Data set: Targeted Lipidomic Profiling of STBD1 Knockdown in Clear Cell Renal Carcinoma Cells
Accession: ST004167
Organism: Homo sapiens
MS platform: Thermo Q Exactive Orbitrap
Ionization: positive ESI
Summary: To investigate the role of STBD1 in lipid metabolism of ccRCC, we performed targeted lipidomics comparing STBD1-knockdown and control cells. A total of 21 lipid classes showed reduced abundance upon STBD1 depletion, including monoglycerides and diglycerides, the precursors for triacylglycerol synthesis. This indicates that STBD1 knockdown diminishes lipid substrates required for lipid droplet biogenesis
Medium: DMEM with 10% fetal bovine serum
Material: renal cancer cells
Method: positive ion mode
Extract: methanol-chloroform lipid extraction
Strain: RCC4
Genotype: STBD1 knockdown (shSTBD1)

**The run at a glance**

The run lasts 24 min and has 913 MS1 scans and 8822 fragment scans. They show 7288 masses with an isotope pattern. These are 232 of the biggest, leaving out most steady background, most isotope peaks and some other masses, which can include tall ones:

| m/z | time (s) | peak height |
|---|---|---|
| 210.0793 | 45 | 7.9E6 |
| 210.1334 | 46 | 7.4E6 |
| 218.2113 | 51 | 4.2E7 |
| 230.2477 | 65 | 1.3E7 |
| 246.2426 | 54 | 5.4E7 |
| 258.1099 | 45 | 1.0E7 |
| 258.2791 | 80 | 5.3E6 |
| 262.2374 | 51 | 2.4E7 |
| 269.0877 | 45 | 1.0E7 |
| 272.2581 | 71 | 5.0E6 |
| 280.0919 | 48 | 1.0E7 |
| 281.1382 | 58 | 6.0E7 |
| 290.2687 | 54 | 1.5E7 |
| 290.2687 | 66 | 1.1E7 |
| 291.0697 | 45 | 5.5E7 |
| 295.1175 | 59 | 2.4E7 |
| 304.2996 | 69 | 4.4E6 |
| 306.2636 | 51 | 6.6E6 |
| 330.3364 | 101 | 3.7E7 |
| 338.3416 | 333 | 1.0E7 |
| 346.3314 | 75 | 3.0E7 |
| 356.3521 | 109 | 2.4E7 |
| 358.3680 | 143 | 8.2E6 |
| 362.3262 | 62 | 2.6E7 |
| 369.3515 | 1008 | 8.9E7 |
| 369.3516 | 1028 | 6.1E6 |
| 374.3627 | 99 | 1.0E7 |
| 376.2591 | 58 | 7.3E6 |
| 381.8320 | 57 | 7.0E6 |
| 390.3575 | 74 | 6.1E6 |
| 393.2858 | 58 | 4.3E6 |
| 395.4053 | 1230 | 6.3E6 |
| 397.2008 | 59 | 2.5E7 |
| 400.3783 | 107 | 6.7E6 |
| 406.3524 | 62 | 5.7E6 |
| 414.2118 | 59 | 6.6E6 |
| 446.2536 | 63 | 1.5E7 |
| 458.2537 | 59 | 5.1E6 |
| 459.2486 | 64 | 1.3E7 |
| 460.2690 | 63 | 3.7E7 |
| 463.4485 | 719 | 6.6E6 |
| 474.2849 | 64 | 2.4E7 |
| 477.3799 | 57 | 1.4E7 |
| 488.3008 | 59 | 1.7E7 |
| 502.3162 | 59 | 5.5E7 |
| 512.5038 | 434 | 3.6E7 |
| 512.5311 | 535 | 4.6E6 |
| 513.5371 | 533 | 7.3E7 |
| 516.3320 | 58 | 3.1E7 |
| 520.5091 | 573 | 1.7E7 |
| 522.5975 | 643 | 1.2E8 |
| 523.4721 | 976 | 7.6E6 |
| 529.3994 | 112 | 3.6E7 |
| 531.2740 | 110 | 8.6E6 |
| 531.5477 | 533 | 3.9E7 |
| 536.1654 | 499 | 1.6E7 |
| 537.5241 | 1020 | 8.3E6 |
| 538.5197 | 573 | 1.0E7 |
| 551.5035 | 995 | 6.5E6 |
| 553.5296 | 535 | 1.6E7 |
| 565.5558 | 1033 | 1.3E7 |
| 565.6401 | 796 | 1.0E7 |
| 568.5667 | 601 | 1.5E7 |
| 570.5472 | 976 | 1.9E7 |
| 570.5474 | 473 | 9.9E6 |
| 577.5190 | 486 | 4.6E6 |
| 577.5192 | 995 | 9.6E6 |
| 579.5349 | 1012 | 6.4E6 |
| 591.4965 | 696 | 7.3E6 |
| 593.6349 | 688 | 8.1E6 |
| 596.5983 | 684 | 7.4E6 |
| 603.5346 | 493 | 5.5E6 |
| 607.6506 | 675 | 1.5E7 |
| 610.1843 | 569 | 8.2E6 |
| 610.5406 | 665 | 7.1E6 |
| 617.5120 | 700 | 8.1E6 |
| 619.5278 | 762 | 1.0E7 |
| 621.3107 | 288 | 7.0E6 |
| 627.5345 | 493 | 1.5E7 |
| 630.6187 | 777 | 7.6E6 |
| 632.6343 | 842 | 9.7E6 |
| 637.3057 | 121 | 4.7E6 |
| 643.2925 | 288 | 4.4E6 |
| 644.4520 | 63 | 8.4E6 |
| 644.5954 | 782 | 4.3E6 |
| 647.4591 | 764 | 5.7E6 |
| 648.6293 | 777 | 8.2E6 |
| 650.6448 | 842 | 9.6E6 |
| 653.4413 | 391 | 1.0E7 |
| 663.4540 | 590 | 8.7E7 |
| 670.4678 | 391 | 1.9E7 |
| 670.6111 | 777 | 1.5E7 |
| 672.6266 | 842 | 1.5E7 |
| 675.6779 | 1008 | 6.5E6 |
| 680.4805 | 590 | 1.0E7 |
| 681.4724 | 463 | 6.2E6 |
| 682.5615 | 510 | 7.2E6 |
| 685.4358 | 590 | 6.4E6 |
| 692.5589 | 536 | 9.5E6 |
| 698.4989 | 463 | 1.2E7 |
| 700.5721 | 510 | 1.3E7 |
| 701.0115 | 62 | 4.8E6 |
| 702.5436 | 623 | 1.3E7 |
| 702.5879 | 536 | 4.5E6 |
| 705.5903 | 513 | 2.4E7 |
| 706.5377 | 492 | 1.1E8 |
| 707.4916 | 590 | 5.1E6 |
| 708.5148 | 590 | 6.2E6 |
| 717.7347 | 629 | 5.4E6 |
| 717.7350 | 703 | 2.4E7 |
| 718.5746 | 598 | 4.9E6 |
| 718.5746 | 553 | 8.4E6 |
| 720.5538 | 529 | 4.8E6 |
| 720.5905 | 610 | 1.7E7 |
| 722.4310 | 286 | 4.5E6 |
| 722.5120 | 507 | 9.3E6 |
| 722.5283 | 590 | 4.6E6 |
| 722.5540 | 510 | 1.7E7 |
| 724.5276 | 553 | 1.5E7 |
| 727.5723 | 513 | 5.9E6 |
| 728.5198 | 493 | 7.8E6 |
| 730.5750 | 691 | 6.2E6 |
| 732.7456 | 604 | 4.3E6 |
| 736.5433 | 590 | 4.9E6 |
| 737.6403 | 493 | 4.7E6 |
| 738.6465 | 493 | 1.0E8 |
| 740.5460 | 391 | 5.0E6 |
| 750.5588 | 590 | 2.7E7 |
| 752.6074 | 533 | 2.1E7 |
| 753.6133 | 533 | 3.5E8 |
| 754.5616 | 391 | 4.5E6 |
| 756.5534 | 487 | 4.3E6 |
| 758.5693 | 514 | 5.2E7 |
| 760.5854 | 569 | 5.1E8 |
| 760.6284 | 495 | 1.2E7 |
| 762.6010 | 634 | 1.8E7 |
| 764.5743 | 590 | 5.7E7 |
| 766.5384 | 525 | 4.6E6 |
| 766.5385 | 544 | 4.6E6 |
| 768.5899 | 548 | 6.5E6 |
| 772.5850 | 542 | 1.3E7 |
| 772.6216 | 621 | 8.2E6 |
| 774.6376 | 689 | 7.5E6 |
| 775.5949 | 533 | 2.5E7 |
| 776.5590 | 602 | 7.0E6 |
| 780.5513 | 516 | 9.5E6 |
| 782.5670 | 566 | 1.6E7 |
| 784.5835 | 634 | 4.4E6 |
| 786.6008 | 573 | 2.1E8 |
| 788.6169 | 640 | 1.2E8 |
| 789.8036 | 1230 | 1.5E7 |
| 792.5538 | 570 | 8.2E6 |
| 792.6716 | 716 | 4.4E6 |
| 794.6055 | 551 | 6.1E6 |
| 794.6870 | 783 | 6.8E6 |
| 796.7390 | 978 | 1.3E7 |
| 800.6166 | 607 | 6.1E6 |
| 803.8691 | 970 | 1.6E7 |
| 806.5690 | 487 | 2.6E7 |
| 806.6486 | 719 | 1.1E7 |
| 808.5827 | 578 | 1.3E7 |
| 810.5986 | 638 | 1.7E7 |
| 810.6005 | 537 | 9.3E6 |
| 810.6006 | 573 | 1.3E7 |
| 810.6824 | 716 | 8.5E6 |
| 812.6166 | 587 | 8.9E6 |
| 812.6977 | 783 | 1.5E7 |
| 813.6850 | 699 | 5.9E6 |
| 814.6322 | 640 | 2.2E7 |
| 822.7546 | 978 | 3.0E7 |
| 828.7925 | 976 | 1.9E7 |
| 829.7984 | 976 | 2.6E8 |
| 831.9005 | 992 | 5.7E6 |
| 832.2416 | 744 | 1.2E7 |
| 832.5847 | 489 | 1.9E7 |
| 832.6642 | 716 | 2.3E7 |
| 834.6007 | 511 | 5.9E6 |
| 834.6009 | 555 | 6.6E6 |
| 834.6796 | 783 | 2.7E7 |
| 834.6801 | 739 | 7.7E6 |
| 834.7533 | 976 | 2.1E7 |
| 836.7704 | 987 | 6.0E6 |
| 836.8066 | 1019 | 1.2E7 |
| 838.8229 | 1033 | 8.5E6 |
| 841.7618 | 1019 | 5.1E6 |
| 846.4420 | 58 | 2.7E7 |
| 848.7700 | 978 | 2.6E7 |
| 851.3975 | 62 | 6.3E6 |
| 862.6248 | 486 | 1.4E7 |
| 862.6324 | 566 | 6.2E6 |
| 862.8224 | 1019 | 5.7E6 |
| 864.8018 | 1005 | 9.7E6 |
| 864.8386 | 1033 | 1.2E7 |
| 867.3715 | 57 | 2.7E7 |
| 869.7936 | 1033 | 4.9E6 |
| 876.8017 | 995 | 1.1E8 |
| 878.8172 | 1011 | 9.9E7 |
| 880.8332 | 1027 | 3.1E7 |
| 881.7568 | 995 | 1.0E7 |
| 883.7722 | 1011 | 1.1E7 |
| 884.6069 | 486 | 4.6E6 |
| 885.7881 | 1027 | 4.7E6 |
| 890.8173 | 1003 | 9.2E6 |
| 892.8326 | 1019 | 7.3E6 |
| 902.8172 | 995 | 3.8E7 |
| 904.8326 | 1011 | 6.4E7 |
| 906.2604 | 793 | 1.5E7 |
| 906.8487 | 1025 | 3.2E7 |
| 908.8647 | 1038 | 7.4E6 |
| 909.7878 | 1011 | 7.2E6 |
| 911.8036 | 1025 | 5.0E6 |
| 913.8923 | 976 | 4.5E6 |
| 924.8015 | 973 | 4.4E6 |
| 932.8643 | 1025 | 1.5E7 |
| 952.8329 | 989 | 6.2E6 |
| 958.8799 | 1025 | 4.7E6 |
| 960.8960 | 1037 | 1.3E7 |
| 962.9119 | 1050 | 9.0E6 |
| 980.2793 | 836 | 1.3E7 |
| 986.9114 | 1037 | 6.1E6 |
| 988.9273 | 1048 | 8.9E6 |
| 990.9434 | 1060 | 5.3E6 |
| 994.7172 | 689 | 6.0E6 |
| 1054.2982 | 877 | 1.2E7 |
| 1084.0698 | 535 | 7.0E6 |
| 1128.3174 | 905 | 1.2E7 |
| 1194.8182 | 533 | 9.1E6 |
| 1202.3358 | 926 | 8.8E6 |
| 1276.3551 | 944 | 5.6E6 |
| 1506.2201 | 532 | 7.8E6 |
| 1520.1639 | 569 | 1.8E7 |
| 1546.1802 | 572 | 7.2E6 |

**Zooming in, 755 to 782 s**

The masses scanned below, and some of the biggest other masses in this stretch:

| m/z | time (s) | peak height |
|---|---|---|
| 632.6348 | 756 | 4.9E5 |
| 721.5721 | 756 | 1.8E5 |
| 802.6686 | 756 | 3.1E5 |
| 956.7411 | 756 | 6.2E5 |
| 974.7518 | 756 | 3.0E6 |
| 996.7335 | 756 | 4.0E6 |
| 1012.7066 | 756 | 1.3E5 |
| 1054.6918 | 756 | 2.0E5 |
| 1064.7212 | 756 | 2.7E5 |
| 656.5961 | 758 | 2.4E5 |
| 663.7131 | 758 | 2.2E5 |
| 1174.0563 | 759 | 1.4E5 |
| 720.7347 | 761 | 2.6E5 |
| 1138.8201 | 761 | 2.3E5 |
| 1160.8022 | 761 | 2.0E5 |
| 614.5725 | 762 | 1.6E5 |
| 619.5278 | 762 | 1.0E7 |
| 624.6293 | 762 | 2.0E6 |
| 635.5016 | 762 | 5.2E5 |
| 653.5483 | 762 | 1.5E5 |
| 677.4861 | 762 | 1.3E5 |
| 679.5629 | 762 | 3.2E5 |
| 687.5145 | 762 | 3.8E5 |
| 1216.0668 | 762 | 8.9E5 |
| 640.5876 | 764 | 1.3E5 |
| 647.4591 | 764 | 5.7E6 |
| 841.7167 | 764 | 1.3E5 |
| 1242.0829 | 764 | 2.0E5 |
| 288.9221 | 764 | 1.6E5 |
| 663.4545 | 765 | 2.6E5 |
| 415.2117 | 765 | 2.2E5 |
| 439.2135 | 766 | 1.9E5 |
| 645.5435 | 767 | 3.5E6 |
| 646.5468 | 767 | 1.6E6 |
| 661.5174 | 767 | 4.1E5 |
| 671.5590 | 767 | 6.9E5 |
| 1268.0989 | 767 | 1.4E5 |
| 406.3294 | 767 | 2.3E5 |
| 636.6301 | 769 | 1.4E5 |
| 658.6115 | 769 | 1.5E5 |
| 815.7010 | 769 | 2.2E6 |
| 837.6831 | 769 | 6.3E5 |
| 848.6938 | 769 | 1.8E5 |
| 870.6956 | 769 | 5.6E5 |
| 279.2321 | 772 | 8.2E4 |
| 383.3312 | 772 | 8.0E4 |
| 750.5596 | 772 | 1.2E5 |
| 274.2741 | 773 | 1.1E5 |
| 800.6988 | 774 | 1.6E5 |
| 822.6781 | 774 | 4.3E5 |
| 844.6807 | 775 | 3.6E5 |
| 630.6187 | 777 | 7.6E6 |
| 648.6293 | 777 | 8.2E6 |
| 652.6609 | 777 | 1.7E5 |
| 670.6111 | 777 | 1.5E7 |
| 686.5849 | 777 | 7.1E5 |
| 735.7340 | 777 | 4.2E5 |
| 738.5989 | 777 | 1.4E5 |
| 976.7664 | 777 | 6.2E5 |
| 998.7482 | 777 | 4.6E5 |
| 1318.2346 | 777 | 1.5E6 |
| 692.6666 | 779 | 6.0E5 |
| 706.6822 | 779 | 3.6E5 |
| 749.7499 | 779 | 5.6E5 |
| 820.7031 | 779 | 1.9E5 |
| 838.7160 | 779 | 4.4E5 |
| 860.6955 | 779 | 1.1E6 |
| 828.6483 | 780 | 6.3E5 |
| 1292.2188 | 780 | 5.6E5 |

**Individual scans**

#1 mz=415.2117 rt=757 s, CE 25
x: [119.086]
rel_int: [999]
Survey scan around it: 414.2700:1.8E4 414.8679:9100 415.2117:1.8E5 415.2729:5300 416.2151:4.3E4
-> Tentative composition C24H31O6+.

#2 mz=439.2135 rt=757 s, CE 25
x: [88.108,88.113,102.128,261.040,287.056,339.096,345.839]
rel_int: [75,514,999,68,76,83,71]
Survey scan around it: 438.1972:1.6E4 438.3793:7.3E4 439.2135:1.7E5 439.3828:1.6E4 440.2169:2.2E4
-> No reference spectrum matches. No formula scored well. By mass alone: 102.128 C6H16N+, 88.113 C5H14N+.

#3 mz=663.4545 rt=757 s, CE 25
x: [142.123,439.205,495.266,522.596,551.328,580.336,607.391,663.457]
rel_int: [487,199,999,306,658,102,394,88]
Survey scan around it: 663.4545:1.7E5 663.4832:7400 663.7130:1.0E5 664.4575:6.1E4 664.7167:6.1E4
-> [M+H]+ of C42H63O4P, probably Tris(2,4-di-tert-butylphenyl)phosphate, CC(C)(C)c1ccc(OP(=O)(Oc2ccc(C(C)(C)C)cc2C(C)(C)C)Oc2ccc(C(C)(C)C)cc2C(C)(C)C)c(C(C)(C)C)c1.

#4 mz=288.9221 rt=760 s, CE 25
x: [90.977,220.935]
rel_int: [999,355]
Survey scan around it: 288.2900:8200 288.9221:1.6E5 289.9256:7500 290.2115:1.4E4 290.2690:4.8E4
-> Likely inorganic or metal-containing ion.

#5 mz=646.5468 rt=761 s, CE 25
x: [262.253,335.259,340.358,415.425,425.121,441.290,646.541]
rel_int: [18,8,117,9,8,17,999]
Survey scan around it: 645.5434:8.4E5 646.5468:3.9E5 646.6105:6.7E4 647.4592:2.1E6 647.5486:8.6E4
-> Ion formula C39H74NaO5+; adduct and structure open. The selected precursor is its M+1 isotope peak.

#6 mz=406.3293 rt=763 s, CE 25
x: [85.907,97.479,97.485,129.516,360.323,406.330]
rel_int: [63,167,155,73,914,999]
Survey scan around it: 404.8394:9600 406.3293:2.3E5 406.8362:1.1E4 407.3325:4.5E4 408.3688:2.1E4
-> Tentative composition C23H45NNaO3+. A better scan would help confirm this.

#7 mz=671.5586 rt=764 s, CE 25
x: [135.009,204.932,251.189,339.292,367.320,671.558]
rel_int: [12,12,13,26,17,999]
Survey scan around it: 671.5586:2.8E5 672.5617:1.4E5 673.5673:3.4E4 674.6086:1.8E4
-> Tentative composition C41H76NaO5+. A better scan would help confirm this.

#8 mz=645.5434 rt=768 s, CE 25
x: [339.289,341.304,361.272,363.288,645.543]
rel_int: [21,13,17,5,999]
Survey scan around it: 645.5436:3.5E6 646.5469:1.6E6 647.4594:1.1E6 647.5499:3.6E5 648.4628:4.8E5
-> Fragments: 363.288 C21H40NaO3+, 339.289 C19H40NaO3+. Tentative composition C39H74NaO5+.

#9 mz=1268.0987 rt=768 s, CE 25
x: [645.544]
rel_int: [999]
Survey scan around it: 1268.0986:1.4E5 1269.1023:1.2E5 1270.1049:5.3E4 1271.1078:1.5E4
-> Appears at about the same time as scan 8, and together they fit one molecule, C39H74O5, as [M+Na]+ there and [2M+Na]+ here. That would make the ion C78H148NaO10+.

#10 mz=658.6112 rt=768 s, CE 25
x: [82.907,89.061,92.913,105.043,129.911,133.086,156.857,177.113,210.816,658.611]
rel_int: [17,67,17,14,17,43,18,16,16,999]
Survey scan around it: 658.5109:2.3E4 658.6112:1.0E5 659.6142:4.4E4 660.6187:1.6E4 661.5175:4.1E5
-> Tentatively the lipid Cer 41:1;O2 (C41H81NO3, [M+Na]+).

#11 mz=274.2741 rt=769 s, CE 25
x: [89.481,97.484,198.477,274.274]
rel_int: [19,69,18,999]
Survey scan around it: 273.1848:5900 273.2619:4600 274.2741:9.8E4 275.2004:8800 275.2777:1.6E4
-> Ion formula C16H36NO2+; adduct and structure open. A better scan would help confirm this.

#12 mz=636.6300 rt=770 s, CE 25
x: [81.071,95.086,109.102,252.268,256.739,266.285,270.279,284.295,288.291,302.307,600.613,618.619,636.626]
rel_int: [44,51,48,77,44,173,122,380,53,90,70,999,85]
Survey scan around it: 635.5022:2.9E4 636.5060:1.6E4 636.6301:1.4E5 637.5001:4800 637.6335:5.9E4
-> Appears at about the same time as scan 10, and together they fit one molecule, C41H81NO3, as [M+Na]+ there and [M+H]+ here. That would make the ion C41H82NO3+.

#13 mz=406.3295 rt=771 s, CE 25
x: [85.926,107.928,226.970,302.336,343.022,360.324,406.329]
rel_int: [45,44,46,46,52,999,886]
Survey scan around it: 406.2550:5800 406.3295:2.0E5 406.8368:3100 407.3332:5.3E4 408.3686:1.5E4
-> Tentative composition C23H45NNaO3+. A better scan would help confirm this.

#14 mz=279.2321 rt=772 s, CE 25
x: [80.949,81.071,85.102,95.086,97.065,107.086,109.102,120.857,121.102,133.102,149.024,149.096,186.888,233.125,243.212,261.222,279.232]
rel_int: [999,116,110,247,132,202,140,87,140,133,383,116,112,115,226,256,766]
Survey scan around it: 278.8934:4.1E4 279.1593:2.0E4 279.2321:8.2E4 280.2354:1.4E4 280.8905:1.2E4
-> Ion formula C18H31O2+; adduct and structure open.

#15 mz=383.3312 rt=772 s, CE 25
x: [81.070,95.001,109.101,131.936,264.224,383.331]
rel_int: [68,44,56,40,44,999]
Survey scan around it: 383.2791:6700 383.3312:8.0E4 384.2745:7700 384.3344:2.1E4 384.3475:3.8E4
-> Tentative composition C27H43O+.

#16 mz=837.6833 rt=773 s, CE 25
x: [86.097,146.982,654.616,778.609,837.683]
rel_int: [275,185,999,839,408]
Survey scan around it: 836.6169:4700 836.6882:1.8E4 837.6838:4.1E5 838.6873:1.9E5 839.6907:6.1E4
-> Fragments: 146.982 C2H5NaO4P+, 86.097 C5H12N+. Ion formula C47H95N2NaO6P+; adduct and structure open.

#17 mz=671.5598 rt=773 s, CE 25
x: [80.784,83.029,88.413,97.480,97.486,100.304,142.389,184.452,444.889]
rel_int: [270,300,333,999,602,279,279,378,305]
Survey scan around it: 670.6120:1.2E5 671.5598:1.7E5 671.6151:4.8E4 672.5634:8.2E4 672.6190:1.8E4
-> Tentative composition C41H76NaO5+. A better scan would help confirm this.

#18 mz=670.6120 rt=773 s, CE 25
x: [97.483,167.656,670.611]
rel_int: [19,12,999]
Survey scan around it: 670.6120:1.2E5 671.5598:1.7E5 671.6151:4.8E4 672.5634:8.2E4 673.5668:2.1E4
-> Ion formula C42H81NNaO3+; adduct and structure open. This ion alone may not settle the call.

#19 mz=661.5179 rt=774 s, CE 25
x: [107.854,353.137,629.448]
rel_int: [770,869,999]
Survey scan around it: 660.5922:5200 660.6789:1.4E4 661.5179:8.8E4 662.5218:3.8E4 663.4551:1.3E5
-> Elutes with scan 8, and together they fit one molecule, C39H74O5, as [M+Na]+ there and [M+K]+ here. The ion is then C39H74KO5+.

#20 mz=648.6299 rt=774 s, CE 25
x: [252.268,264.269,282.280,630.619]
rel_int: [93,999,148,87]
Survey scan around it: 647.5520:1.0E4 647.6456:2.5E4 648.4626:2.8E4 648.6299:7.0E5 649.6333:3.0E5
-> Comes out with scan 18, and the two masses fit one molecule, C42H81NO3, as [M+Na]+ there and [M+H]+ here. [M+H]+ of Cer 18:1;O2/24:1, C42H81NO3 (rule-based lipid annotation).

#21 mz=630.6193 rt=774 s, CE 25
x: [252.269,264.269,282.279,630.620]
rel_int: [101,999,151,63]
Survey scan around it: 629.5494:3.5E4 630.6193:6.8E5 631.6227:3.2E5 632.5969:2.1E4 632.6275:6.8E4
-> Elutes with scan 20, and the two masses fit one molecule, C42H81NO3, as [M+H]+ there and [M+H-H2O]+ here. So this ion is probably C42H80NO2+.

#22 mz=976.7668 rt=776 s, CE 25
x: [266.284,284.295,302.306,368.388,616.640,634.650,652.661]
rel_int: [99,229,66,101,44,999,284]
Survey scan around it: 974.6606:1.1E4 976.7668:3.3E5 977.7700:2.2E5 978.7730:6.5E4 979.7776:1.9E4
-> Fragment formulas: 616.640 C42H82NO+, 302.306 C18H40NO2+. Ion formula C54H106NO13+; adduct and structure open.

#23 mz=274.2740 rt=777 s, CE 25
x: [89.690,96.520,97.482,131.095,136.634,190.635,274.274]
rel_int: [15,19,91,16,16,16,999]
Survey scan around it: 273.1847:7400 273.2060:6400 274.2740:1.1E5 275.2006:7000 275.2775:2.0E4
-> Ion formula C16H36NO2+; adduct and structure open. A better scan would help confirm this.

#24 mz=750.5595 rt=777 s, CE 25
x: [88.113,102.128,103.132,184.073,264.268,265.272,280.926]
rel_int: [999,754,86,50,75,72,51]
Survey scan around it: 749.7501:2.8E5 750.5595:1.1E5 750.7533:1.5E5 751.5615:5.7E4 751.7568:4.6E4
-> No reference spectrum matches. No formula scored well. By mass alone: 102.128 C6H16N+, 88.113 C5H14N+. The spectrum may be mixed.

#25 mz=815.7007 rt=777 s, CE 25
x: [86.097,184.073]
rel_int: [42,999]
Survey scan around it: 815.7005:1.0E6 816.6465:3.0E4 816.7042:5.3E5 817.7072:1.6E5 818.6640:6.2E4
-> [M+H]+ of SM 42:1;O2, C47H95N2O6P.

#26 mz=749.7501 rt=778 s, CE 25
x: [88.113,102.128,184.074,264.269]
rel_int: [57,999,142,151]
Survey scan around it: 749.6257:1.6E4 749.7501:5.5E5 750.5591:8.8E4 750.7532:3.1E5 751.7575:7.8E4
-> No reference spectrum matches. Tentative formulas, best first: C48H97N2O3+, score 0.42. By mass alone: 102.128 C6H16N+, 88.113 C5H14N+.

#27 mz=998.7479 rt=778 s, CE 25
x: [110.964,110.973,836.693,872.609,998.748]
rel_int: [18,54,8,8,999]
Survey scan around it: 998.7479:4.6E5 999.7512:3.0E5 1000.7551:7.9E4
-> Ion formula C54H105NNaO13+; adduct and structure open. This ion alone may not settle the call.

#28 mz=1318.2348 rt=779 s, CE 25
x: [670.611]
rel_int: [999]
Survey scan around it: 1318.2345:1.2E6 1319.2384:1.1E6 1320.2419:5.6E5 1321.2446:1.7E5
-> Appears at about the same time as scan 20, and together they fit one molecule, C42H81NO3, as [M+H]+ there and [2M+Na]+ here. The ion is then C84H162N2NaO6+.

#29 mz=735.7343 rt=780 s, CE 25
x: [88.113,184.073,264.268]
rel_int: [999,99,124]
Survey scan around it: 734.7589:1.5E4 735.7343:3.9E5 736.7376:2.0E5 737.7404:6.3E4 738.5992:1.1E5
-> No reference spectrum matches. Tentative formulas, best first: C47H95N2O3+, score 0.47. By mass alone: 88.113 C5H14N+.

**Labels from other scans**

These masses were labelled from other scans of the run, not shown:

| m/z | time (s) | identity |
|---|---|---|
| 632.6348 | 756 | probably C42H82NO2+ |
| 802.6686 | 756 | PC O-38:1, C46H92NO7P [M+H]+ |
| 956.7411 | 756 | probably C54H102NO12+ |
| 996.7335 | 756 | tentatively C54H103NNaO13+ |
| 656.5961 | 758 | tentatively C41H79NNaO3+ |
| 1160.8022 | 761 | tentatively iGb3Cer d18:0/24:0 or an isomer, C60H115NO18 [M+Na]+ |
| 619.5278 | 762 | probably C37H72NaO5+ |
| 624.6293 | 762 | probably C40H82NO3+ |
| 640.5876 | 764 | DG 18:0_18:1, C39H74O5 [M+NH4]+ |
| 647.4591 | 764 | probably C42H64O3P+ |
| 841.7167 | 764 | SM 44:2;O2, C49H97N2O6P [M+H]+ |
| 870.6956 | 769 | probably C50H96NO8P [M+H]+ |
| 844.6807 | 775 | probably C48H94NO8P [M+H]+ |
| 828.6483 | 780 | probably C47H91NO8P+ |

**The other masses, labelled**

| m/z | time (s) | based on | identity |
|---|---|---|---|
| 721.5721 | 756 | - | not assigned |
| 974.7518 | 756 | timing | probably [M+H]+ of the molecule that gives 996.7335 (tentatively C54H103NO13) |
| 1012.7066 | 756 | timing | probably [M+K]+ of the molecule that gives 996.7335 (tentatively C54H103NO13) |
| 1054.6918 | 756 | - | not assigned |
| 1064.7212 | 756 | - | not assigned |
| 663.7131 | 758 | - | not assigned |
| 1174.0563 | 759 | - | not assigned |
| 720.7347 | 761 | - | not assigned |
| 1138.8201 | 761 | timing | probably [M+H]+ of the molecule that gives 1160.8022 (tentatively iGb3Cer d18:0/24:0 or an isomer) |
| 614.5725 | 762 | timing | probably [M+NH4]+ of the molecule that gives 619.5278 (C37H72O5) |
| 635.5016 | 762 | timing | probably [M+K]+ of the molecule that gives 619.5278 (C37H72O5) |
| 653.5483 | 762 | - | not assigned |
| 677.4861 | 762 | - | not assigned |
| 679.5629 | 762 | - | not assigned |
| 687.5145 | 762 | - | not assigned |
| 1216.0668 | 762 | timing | probably [2M+Na]+ of the molecule that gives 619.5278 (C37H72O5) |
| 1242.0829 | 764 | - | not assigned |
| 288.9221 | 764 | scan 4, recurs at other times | probably an inorganic or metal-containing ion (perhaps background, or a peak's tail) |
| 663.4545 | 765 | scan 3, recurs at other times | likely Tris(2,4-di-tert-butylphenyl)phosphate, C42H63O4P [M+H]+, usually a lab contaminant (perhaps background, or a peak's tail) |
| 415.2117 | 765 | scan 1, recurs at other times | tentatively C24H31O6+ (perhaps background, or a peak's tail) |
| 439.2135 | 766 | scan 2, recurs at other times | not assigned (perhaps background, or a peak's tail) |
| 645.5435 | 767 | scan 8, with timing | probably [M+Na]+ of the molecule that gives 640.5876 (DG 18:0_18:1) |
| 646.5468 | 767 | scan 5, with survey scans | probably an isotope peak of 645.5435 |
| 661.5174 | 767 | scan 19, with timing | probably [M+K]+ of the molecule that gives 640.5876 (DG 18:0_18:1) |
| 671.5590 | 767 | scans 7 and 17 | tentatively C41H76NaO5+ |
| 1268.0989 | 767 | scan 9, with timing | probably [2M+Na]+ of the molecule that gives 640.5876 (DG 18:0_18:1) |
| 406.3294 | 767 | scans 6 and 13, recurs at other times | tentatively C23H45NNaO3+ (perhaps background, or a peak's tail) |
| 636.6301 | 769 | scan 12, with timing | probably [M+H]+ of the molecule that gives 658.6115 (tentatively Cer 41:1;O2) |
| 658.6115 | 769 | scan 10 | tentatively Cer 41:1;O2, C41H81NO3 [M+Na]+ |
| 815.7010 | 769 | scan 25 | SM 42:1;O2, C47H95N2O6P [M+H]+ |
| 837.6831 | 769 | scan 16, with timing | probably [M+Na]+ of the molecule that gives 815.7010 (SM 42:1;O2) |
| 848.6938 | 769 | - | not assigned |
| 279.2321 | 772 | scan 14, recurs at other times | C18H31O2+ (perhaps background, or a peak's tail) |
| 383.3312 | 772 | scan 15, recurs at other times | tentatively C27H43O+ (perhaps background, or a peak's tail) |
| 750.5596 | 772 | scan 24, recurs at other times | not assigned (perhaps background, or a peak's tail) |
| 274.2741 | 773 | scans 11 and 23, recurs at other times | probably C16H36NO2+ (perhaps background, or a peak's tail) |
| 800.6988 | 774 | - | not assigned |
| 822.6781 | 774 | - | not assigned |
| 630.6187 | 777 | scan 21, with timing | probably [M+H-H2O]+ of the molecule that gives 648.6293 (Cer 18:1;O2/24:1) |
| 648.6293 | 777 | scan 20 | Cer 18:1;O2/24:1, C42H81NO3 [M+H]+ |
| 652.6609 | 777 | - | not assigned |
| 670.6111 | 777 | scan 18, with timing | probably [M+Na]+ of the molecule that gives 648.6293 (Cer 18:1;O2/24:1) |
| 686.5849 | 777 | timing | probably [M+K]+ of the molecule that gives 648.6293 (Cer 18:1;O2/24:1) |
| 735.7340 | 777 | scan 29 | not assigned |
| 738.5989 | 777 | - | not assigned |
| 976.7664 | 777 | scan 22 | probably C54H106NO13+ |
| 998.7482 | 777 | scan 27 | probably C54H105NNaO13+ |
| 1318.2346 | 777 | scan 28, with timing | probably [2M+Na]+ of the molecule that gives 648.6293 (Cer 18:1;O2/24:1) |
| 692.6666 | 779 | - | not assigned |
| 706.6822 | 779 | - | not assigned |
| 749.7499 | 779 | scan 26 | not assigned |
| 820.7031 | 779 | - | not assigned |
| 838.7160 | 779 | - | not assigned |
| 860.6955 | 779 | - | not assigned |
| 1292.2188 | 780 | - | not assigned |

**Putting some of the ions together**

- At 756 s, 3 masses probably come from one molecule, C54H103NO13: 996.7335 [M+Na]+, 974.7518 [M+H]+ and 1012.7066 [M+K]+.
- At 761 s, 2 masses probably come from one molecule, tentatively iGb3Cer d18:0/24:0 or an isomer (C60H115NO18): 1160.8022 [M+Na]+ and 1138.8201 [M+H]+.
- At 762 s, 4 masses probably come from one molecule, C37H72O5: 619.5278 [M+Na]+, 614.5725 [M+NH4]+, 635.5016 [M+K]+ and 1216.0668 [2M+Na]+.
- At 764 s, 4 masses probably come from one molecule, DG 18:0_18:1 (C39H74O5): 640.5876 [M+NH4]+, 645.5435 [M+Na]+, 661.5174 [M+K]+ and 1268.0989 [2M+Na]+.
- At 769 s, 2 masses probably come from one molecule, SM 42:1;O2 (C47H95N2O6P): 815.7010 [M+H]+ and 837.6831 [M+Na]+.
- At 769 s, 2 masses probably come from one molecule, tentatively Cer 41:1;O2 (C41H81NO3): 658.6115 [M+Na]+ and 636.6301 [M+H]+.
- At 777 s, 5 masses probably come from one molecule, Cer 18:1;O2/24:1 (C42H81NO3): 648.6293 [M+H]+, 670.6111 [M+Na]+, 686.5849 [M+K]+, 630.6187 [M+H-H2O]+ and 1318.2346 [2M+Na]+.